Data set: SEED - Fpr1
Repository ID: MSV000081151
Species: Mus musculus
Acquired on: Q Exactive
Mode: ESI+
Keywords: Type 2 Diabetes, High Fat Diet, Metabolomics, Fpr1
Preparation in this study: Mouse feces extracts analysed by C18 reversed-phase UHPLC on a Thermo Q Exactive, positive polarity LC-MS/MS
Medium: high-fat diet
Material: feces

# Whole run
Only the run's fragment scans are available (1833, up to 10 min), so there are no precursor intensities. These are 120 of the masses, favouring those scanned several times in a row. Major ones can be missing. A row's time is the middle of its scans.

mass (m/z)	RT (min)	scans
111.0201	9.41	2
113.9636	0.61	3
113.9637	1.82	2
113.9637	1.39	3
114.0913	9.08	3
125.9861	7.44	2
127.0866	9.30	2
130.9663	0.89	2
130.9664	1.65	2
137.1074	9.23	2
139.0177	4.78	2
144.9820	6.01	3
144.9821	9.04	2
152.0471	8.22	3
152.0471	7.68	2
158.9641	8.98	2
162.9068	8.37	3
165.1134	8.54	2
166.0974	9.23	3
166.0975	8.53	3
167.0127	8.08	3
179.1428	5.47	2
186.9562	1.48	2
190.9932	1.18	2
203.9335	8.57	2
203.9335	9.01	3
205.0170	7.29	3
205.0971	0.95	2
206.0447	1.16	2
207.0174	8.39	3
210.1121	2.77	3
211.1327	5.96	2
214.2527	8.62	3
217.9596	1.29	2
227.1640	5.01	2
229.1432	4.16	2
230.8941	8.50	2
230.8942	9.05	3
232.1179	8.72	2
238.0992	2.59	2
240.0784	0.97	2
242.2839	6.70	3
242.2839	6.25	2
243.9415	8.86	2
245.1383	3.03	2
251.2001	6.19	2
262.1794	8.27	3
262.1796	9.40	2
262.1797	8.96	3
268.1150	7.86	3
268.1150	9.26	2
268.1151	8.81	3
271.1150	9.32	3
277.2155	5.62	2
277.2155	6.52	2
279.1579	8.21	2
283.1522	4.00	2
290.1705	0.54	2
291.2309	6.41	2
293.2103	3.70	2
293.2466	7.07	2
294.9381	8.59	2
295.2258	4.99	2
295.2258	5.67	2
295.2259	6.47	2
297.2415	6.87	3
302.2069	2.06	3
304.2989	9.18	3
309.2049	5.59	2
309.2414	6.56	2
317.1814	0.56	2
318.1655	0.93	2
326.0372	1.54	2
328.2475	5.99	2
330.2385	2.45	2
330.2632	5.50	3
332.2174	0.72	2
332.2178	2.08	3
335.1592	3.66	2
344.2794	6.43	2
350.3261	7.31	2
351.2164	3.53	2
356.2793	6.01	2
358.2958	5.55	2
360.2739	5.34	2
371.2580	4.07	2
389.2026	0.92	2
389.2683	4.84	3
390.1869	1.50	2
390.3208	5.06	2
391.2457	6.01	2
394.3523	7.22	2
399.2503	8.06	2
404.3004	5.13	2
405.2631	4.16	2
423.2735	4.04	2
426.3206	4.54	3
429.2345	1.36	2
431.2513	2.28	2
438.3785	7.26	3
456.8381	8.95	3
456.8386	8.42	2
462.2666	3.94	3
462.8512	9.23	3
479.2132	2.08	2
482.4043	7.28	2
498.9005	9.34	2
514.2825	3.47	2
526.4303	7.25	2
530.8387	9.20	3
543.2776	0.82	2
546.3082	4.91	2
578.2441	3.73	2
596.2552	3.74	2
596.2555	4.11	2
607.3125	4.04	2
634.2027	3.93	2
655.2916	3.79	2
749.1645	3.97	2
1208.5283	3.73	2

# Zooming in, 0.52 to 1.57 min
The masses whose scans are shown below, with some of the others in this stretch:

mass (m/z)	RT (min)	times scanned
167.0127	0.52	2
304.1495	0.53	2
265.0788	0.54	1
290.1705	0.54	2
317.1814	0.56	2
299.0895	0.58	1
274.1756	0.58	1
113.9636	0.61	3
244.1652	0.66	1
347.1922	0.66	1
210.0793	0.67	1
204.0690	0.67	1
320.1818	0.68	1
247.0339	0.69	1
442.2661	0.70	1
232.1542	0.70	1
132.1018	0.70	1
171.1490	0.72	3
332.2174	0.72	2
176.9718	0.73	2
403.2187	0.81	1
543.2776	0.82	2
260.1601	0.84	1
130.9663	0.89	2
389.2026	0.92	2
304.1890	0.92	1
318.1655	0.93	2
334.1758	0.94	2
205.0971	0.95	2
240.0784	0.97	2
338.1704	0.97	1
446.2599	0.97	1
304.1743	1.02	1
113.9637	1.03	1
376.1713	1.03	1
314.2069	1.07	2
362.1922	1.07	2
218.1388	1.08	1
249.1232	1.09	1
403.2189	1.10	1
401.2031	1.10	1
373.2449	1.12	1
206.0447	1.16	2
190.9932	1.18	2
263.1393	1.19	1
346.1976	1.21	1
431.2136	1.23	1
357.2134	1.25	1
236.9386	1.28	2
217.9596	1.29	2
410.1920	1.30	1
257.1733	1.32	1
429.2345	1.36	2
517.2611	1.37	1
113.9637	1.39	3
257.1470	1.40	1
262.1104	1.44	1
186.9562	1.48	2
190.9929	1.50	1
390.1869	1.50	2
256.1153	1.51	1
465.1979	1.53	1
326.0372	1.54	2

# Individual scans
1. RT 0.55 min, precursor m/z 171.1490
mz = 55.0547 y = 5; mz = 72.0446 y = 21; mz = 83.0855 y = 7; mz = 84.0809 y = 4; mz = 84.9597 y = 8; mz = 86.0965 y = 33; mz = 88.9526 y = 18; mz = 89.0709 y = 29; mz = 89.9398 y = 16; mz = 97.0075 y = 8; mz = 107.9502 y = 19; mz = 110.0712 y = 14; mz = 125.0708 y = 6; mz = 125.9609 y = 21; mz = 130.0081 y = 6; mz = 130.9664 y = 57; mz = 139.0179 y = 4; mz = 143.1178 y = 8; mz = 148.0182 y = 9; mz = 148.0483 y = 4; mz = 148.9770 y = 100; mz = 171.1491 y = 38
Ion formula probably C9H19N2O+. Some main peaks are unassigned, so the spectrum may be mixed.

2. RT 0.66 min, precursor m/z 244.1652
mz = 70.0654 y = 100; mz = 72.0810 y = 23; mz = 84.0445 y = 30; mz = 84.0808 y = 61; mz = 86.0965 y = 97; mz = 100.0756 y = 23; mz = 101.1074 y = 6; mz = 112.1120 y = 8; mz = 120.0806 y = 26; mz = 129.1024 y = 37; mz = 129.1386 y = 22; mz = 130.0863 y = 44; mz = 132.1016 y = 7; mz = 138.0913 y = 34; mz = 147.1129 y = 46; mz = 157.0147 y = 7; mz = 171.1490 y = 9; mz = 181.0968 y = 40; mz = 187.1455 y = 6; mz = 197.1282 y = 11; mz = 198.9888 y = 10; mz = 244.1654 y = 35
Ion C11H22N3O3+, likely [M+H]+ of C11H21N3O3; structure open. Confidence 0.95. Class: Carboxylic acids and derivatives.
Ranked candidates for C11H21N3O3 [M+H]+: 0.27 prolyllysine, NCCCCC(NC(=O)C1CCCN1)C(=O)O; 0.03 Lysylproline, NCCCCC(N)C(=O)N1CCCC1C(=O)O; 0.70 none of these
Peak assignments: 70.0654: C4H8N+; 72.0810: C4H10N+; 84.0445: C4H6NO+; 84.0808: C5H10N+; 86.0965: C5H12N+; 100.0756: C5H10NO+; 101.1074: C5H13N2+; 112.1120: C7H14N+; 120.0806: C8H10N+; 129.1024: C6H13N2O+; 129.1386: C7H17N2+; 130.0863: C6H12NO2+; 132.1016: C6H14NO2+; 138.0913: C8H12NO+; 147.1129: C6H15N2O2+ loss of C5H7NO; 171.1490: C9H19N2O+ loss of C2H3NO2; 181.0968: C9H13N2O2+; 197.1282: C10H17N2O2+ loss of CH5NO; 244.1654: precursor

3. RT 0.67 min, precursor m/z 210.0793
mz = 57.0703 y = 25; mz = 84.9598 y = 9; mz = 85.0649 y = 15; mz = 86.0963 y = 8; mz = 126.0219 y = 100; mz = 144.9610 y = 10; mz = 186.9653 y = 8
Ion C7H16NO4S+, likely [M+H]+ of C7H15NO4S; structure open. Confidence 0.99. Class: Fatty Acyls.
Ranked candidates for C7H15NO4S [M+H]+: 0.10 CC(C)CC(=O)NCCS(=O)(=O)O (in silico); 0.07 Tau-C5:0, CCCCC(=O)NCCS(=O)(=O)O (in silico); 0.83 none of these
Peak assignments: 57.0703: C4H9+; 85.0649: C5H9O+; 86.0963: C5H12N+; 126.0219: C2H8NO3S+ loss of C5H8O

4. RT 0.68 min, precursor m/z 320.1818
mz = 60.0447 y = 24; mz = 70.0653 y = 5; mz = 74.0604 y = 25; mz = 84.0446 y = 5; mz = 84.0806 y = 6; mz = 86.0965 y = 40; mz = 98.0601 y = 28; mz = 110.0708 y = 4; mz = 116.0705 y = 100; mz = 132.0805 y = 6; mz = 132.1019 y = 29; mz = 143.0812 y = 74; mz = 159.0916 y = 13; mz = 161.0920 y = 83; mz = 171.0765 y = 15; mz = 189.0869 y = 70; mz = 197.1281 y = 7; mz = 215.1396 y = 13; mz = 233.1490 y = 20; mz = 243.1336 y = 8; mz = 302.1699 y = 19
Ion C13H26N3O6+, likely [M+H]+ of C13H25N3O6; structure open. Confidence 0.98. Class: Carboxylic acids and derivatives.
Ranked candidates for C13H25N3O6 [M+H]+: 0.11 Ser-Thr-Ile, CCC(C)C(NC(=O)C(NC(=O)C(N)CO)C(C)O)C(=O)O; 0.10 Ser-Thr-Leu, CC(C)CC(NC(=O)C(NC(=O)C(N)CO)C(C)O)C(=O)O; 0.79 none of these
Peak assignments: 60.0447: C2H6NO+; 70.0653: C4H8N+; 74.0604: C3H8NO+; 84.0446: C4H6NO+; 84.0806: C5H10N+; 86.0965: C5H12N+; 98.0601: C5H8NO+; 110.0708: C5H8N3+; 116.0705: C5H10NO2+; 132.0805: C9H10N+; 132.1019: C6H14NO2+; 143.0812: C6H11N2O2+; 159.0916: C10H11N2+; 161.0920: C6H13N2O3+; 171.0765: C7H11N2O3+; 189.0869: C7H13N2O4+; 197.1281: C10H17N2O2+; 215.1396: C10H19N2O3+; 233.1490: C10H21N2O4+ loss of C3H5NO2; 243.1336: C11H19N2O4+ loss of C2H7NO2; 302.1699: C13H24N3O5+ loss of H2O

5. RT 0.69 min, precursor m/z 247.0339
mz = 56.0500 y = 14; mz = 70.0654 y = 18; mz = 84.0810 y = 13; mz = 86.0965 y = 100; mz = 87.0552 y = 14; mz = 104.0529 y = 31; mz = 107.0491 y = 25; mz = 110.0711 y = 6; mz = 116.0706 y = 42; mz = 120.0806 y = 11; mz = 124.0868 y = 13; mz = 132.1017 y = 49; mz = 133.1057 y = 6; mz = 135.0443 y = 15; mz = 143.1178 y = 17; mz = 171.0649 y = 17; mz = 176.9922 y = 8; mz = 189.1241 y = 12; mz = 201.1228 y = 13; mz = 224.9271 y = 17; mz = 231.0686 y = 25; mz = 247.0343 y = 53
By mass alone: 87.0552 C3H7N2O+, 56.0500 C3H6N+.

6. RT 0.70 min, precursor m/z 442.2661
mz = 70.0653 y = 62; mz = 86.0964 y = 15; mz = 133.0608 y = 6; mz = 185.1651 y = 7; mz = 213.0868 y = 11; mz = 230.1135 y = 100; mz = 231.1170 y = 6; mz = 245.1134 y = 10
Ion C20H36N5O6+, likely [M+H]+ of C20H35N5O6; structure open. Confidence 0.99.
Ranked candidates for C20H35N5O6 [M+H]+: 0.07 CC(C)CC(N)C(=O)NC(C(=O)N1CCCC1C(=O)NC(CC(N)=O)C(=O)O)C(C)C (in silico); 0.04 CCC(C)C(N)C(=O)NC(C(=O)N1CCCC1C(=O)NC(CC(N)=O)C(=O)O)C(C)C (in silico); 0.89 none of these
Peak assignments: 70.0653: C4H8N+; 86.0964: C5H12N+; 133.0608: C4H9N2O3+; 185.1651: C10H21N2O+; 213.0868: C9H13N2O4+; 230.1135: C9H16N3O4+; 245.1134: C10H17N2O5+

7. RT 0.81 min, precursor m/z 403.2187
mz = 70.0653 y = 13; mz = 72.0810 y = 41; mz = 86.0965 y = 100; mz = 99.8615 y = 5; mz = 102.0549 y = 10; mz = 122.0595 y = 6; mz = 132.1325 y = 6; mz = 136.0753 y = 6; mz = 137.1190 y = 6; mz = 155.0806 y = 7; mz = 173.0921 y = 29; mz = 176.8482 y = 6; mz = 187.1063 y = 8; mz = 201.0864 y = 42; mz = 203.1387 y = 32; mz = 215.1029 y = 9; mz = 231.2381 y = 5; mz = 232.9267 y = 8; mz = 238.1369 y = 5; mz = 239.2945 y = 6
Ion C17H31N4O7+, likely [M+H]+ of C17H30N4O7; structure open. Confidence 0.88.
Peak assignments: 70.0653: C4H8N+; 72.0810: C4H10N+; 86.0965: C5H12N+; 102.0549: C4H8NO2+; 122.0595: C7H8NO+; 136.0753: C8H10NO+; 155.0806: C7H11N2O2+; 173.0921: C7H13N2O3+; 201.0864: C8H13N2O4+; 203.1387: C9H19N2O3+; 215.1029: C9H15N2O4+

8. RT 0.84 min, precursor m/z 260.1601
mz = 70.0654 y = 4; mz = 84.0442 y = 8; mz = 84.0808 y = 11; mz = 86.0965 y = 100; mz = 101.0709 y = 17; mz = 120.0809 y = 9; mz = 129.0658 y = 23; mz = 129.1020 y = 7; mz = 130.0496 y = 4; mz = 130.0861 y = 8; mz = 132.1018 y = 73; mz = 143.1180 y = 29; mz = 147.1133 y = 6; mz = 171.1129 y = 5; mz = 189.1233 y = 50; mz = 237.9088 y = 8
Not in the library, but it fragments like Gly-Ile (CCC(C)C(NC(=O)CN)C(=O)O) offset by +71.0371 = +C3H5NO. So [M+H]+ of C11H21N3O4. The link is tentative.
Peak assignments: 70.0654: C4H8N+; 84.0442: C4H6NO+; 84.0808: C5H10N+; 86.0965: C5H12N+; 120.0809: C8H10N+; 129.1020: C6H13N2O+; 130.0496: C5H8NO3+; 130.0861: C6H12NO2+; 132.1018: C6H14NO2+; 143.1180: C7H15N2O+; 147.1133: C6H15N2O2+; 171.1129: C8H15N2O2+ loss of C3H7NO2; 189.1233: C8H17N2O3+ loss of C3H5NO

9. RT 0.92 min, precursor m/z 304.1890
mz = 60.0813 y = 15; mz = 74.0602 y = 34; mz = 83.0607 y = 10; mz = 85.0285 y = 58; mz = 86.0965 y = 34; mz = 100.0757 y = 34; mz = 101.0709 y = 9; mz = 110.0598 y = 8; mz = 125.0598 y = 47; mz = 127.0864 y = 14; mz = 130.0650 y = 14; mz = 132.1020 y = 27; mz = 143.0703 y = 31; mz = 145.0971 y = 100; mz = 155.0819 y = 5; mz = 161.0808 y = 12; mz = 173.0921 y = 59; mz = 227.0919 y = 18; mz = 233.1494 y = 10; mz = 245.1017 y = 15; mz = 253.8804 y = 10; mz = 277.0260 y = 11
By mass alone: 143.0703 C7H11O3+, 132.1020 C6H14NO2+, 130.0650 C9H8N+, 127.0864 C6H11N2O+, 125.0598 C7H9O2+, 110.0598 C6H8NO+, 101.0709 C4H9N2O+, 100.0757 C5H10NO+, 86.0965 C5H12N+, 85.0285 C4H5O2+, 83.0607 C4H7N2+, 74.0602 C3H8NO+, 60.0813 C3H10N+. Often a marker: 86.0965 (leucine or isoleucine immonium), 85.0285 (the acylcarnitine marker); isomers are possible.

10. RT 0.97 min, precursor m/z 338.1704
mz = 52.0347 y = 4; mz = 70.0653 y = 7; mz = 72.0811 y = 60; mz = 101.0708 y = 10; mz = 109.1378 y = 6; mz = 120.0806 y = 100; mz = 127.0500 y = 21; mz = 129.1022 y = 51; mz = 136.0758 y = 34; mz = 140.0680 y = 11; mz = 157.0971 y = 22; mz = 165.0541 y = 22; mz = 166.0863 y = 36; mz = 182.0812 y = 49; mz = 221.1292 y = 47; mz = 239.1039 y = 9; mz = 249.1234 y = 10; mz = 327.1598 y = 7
Ion C16H24N3O5+, likely [M+H]+ of C16H23N3O5; structure open. Confidence 0.97.
Ranked candidates for C16H23N3O5 [M+H]+: 0.19 Gly-Val-Tyr, CC(C)C(NC(=O)CN)C(=O)NC(Cc1ccc(O)cc1)C(=O)O; 0.04 Val-Gly-Tyr, CC(C)C(N)C(=O)NCC(=O)NC(Cc1ccc(O)cc1)C(=O)O; 0.77 none of these
Peak assignments: 70.0653: C4H8N+; 72.0811: C4H10N+; 101.0708: C4H9N2O+; 120.0806: C8H10N+; 127.0500: C5H7N2O2+; 129.1022: C6H13N2O+; 136.0758: C8H10NO+; 157.0971: C7H13N2O2+; 165.0541: C9H9O3+; 166.0863: C9H12NO2+; 182.0812: C9H12NO3+; 221.1292: C12H17N2O2+; 249.1234: C13H17N2O3+ loss of C3H7NO2

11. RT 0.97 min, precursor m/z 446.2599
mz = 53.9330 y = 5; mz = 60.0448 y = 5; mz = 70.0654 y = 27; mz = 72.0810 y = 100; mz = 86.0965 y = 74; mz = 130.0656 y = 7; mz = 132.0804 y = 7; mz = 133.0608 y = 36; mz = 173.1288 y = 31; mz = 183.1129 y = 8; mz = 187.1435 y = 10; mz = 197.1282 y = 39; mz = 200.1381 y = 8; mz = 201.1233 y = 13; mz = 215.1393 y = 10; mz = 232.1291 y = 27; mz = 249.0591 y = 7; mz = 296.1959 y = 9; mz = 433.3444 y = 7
Ion C19H36N5O7+, likely [M+H]+ of C19H35N5O7; structure open. Confidence 0.95.
Ranked candidates for C19H35N5O7 [M+H]+: 0.08 CC(C)CC(N)C(=O)NC(C(=O)NC(C(=O)NC(CC(N)=O)C(=O)O)C(C)C)C(C)O (in silico); 0.03 CCC(C)C(N)C(=O)NC(C(=O)NC(C(=O)NC(CC(N)=O)C(=O)O)C(C)C)C(C)O (in silico); 0.89 none of these
Peak assignments: 60.0448: C2H6NO+; 70.0654: C4H8N+; 72.0810: C4H10N+; 86.0965: C5H12N+; 130.0656: C9H8N+; 132.0804: C9H10N+; 133.0608: C4H9N2O3+; 173.1288: C8H17N2O2+; 183.1129: C9H15N2O2+; 187.1435: C9H19N2O2+; 197.1282: C10H17N2O2+; 201.1233: C9H17N2O3+; 215.1393: C10H19N2O3+; 232.1291: C9H18N3O4+; 296.1959: C15H26N3O3+

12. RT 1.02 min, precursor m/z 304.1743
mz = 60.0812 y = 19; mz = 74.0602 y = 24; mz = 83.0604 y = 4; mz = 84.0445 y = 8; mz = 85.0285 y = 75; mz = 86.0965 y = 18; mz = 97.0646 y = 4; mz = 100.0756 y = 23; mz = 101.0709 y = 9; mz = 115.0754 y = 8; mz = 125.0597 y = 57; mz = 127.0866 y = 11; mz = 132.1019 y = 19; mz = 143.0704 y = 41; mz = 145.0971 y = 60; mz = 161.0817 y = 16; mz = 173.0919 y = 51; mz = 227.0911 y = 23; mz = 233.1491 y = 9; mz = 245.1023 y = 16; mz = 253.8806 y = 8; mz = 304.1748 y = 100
[M+H]+ of CAR 7:1;O2, C14H25NO6 (rule-based lipid annotation). Only the carbons, unsaturation and extra oxygens of the chain are known.
Peak assignments: 60.0812: C3H10N+; 74.0602: C3H8NO+; 84.0445: C4H6NO+; 85.0285: C4H5O2+; 86.0965: C5H12N+; 97.0646: C6H9O+; 100.0756: C5H10NO+; 115.0754: C6H11O2+; 125.0597: C7H9O2+; 132.1019: C6H14NO2+; 143.0704: C7H11O3+; 161.0817: C7H13O4+; 227.0911: C11H15O5+; 245.1023: C11H17O6+ loss of C3H9N; 304.1748: precursor

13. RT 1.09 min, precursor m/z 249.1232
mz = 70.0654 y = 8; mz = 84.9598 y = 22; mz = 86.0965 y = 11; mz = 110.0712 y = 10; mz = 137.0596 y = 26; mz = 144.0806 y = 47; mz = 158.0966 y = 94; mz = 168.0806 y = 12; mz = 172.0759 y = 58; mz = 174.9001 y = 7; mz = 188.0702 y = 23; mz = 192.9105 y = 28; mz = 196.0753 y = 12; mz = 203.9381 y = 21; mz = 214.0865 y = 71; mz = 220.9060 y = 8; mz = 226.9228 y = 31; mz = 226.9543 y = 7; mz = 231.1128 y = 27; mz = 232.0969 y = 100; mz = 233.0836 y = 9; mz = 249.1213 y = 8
Ion C13H17N2O3+, likely [M+H]+ of C13H16N2O3; structure open. Confidence 0.77.
Ranked candidates for C13H16N2O3 [M+H]+: 0.19 2-amino-3-[2-(2-hydroxyethyl)-1H-indol-3-yl]propanoic acid, NC(Cc1c(CCO)[nH]c2ccccc12)C(=O)O; 0.03 NC(CC12OCCC1Nc1ccccc12)C(=O)O; 0.03 NC(CC12CCOC1Nc1ccccc12)C(=O)O; 0.75 none of these
Peak assignments: 70.0654: C4H8N+; 86.0965: C5H12N+; 137.0596: C8H9O2+; 144.0806: C10H10N+; 158.0966: C11H12N+ loss of C2H5NO3; 168.0806: C12H10N+; 172.0759: C11H10NO+ loss of C2H7NO2; 188.0702: C11H10NO2+ loss of C2H7NO; 196.0753: C13H10NO+ loss of 2 H2O + NH3; 214.0865: C13H12NO2+ loss of H2O + NH3; 231.1128: C13H15N2O2+ loss of H2O; 232.0969: C13H14NO3+ loss of NH3; 249.1213: precursor

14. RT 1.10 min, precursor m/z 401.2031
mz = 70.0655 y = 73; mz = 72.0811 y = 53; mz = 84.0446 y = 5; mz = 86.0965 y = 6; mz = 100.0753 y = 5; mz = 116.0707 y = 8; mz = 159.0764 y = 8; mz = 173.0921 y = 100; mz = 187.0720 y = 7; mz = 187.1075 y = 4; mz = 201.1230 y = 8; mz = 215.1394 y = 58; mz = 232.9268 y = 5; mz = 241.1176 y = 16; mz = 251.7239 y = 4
Ion C17H29N4O7+, likely [M+H]+ of C17H28N4O7; structure open. Confidence 0.99.
Peak assignments: 70.0655: C4H8N+; 72.0811: C4H10N+; 84.0446: C4H6NO+; 86.0965: C5H12N+; 100.0753: C5H10NO+; 116.0707: C5H10NO2+; 159.0764: C6H11N2O3+; 173.0921: C7H13N2O3+; 187.0720: C7H11N2O4+; 187.1075: C8H15N2O3+; 201.1230: C9H17N2O3+; 215.1394: C10H19N2O3+; 241.1176: C11H17N2O4+

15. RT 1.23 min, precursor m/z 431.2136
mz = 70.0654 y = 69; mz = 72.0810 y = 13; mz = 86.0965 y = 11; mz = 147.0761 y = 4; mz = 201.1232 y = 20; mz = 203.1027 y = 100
Ion C18H31N4O8+, likely [M+H]+ of C18H30N4O8; structure open. Confidence 1.00. Class: Polypeptides.
Ranked candidates for C18H30N4O8 [M+H]+: 0.11 CCC(C)C(NC(=O)C(N)CC(=O)O)C(=O)N1CCCC1C(=O)NC(CO)C(=O)O (in silico); 0.06 CC(C)CC(NC(=O)C(N)CC(=O)O)C(=O)N1CCCC1C(=O)NC(CO)C(=O)O (in silico); 0.83 none of these
Peak assignments: 70.0654: C4H8N+; 72.0810: C4H10N+; 86.0965: C5H12N+; 147.0761: C5H11N2O3+; 201.1232: C9H17N2O3+; 203.1027: C8H15N2O4+

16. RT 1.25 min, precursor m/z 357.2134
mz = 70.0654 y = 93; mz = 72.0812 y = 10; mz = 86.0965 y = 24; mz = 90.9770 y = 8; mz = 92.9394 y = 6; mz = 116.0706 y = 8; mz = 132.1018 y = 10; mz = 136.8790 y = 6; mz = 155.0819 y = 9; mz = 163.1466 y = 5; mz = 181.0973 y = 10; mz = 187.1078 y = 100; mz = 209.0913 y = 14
Ion C16H29N4O5+, likely [M+H]+ of C16H28N4O5; structure open. Confidence 0.98.
Peak assignments: 70.0654: C4H8N+; 72.0812: C4H10N+; 86.0965: C5H12N+; 116.0706: C5H10NO2+; 132.1018: C6H14NO2+; 155.0819: C7H11N2O2+; 181.0973: C9H13N2O2+; 187.1078: C8H15N2O3+; 209.0913: C10H13N2O3+

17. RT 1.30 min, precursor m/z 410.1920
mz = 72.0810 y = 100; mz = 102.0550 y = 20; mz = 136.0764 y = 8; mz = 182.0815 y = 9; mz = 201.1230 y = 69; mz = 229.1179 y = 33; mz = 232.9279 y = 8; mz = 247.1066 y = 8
Ion C19H28N3O7+, likely [M+H]+ of C19H27N3O7; structure open. Confidence 0.99.
Ranked candidates for C19H27N3O7 [M+H]+: 0.12 Val-Glu-Tyr, CC(C)C(N)C(=O)NC(CCC(=O)O)C(=O)NC(Cc1ccc(O)cc1)C(=O)O; 0.88 none of these
Peak assignments: 72.0810: C4H10N+; 102.0550: C4H8NO2+; 136.0764: C8H10NO+; 182.0815: C9H12NO3+; 201.1230: C9H17N2O3+; 229.1179: C10H17N2O4+

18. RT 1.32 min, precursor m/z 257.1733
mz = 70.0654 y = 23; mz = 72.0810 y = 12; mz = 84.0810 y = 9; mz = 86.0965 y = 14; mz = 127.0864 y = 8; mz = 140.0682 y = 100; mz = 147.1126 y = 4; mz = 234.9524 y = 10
By mass alone: 86.0965 C5H12N+, 84.0810 C5H10N+, 72.0810 C4H10N+, 70.0654 C4H8N+. Often a marker: 70.0654 (proline immonium); isomers are possible.

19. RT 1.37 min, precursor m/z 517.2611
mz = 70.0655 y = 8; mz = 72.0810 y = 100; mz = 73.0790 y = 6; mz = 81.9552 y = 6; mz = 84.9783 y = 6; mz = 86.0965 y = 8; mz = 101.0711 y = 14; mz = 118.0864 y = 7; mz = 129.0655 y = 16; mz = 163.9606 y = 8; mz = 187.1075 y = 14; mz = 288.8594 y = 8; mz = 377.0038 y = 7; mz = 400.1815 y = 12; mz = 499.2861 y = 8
By mass alone: 129.0655 C5H9N2O2+, 118.0864 C5H12NO2+, 101.0711 C4H9N2O+, 86.0965 C5H12N+, 72.0810 C4H10N+, 70.0655 C4H8N+.

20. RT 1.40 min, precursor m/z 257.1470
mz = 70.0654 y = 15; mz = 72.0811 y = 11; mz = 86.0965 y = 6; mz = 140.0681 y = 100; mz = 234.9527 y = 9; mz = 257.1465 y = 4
Composition C10H22N2NaO4+; not identified further. Confidence 0.97.
Peak assignments: 70.0654: C4H8N+; 72.0811: C4H10N+; 86.0965: C5H12N+; 140.0681: C5H11NNaO2+; 257.1465: precursor

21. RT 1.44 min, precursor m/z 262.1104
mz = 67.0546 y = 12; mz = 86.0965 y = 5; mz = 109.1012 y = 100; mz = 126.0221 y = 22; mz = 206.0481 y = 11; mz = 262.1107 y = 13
Composition C11H20NO4S+; not identified further. Confidence 0.99.
Peak assignments: 67.0546: C5H7+; 86.0965: C5H12N+; 109.1012: C8H13+; 126.0221: C2H8NO3S+; 206.0481: C7H12NO4S+ loss of C4H8; 262.1107: precursor

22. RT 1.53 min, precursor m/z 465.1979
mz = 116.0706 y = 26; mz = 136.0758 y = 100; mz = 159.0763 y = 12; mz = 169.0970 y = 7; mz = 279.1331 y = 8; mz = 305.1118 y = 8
Ion C21H29N4O8+, likely [M+H]+ of C21H28N4O8; structure open. Confidence 0.97.
Peak assignments: 116.0706: C5H10NO2+; 136.0758: C8H10NO+; 159.0763: C6H11N2O3+; 169.0970: C8H13N2O2+; 279.1331: C14H19N2O4+

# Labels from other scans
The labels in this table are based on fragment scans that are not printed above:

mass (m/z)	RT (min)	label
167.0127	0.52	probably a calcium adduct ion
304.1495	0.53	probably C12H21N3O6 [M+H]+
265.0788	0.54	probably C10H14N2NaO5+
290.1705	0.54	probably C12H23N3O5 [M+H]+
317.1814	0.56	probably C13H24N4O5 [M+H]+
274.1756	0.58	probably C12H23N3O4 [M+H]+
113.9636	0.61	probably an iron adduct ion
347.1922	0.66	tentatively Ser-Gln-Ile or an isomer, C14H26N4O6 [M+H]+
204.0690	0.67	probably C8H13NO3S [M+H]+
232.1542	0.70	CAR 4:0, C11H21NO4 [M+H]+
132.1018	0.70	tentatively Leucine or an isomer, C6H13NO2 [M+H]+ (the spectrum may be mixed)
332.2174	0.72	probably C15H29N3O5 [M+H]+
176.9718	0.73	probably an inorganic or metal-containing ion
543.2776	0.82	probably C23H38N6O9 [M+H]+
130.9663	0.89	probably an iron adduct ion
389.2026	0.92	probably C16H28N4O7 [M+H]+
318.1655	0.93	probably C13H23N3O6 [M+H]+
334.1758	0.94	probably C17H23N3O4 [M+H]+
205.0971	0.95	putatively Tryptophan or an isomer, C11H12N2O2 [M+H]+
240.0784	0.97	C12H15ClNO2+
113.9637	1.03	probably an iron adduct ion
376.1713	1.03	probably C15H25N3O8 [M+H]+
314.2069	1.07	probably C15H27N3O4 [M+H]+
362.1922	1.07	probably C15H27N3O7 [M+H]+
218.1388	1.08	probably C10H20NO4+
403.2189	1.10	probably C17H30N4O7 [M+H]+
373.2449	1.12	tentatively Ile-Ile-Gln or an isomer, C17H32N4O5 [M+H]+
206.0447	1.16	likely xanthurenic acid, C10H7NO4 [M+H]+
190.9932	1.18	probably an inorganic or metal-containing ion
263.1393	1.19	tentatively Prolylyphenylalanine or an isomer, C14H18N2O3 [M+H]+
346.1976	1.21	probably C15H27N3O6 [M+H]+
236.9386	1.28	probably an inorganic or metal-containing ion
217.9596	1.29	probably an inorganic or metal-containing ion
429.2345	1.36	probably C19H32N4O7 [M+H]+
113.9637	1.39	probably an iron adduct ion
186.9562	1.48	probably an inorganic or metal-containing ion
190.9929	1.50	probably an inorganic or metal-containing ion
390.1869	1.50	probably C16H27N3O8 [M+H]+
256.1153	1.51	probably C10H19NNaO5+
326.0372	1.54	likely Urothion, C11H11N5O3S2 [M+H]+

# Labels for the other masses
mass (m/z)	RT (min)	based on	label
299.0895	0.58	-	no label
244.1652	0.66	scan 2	probably C11H21N3O3 [M+H]+
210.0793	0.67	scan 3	probably C7H15NO4S [M+H]+
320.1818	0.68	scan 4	probably C13H25N3O6 [M+H]+
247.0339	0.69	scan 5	no label
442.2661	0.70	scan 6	probably C20H35N5O6 [M+H]+
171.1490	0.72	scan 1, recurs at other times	tentatively C9H19N2O+ (the spectrum may be mixed) (perhaps background, or a peak's tail)
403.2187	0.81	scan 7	probably C17H30N4O7 [M+H]+
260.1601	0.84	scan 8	probably C11H21N3O4 [M+H]+
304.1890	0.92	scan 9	no label
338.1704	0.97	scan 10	probably C16H23N3O5 [M+H]+
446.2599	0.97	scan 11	probably C19H35N5O7 [M+H]+
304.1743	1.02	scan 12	CAR 7:1;O2, C14H25NO6 [M+H]+
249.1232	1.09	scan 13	probably C13H16N2O3 [M+H]+
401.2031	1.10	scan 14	probably C17H28N4O7 [M+H]+
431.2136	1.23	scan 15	probably C18H30N4O8 [M+H]+
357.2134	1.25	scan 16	probably C16H28N4O5 [M+H]+
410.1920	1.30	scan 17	probably C19H27N3O7 [M+H]+
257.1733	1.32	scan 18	no label
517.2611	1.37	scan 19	no label
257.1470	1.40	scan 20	C10H22N2NaO4+
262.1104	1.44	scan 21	C11H20NO4S+
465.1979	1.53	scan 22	probably C21H28N4O8 [M+H]+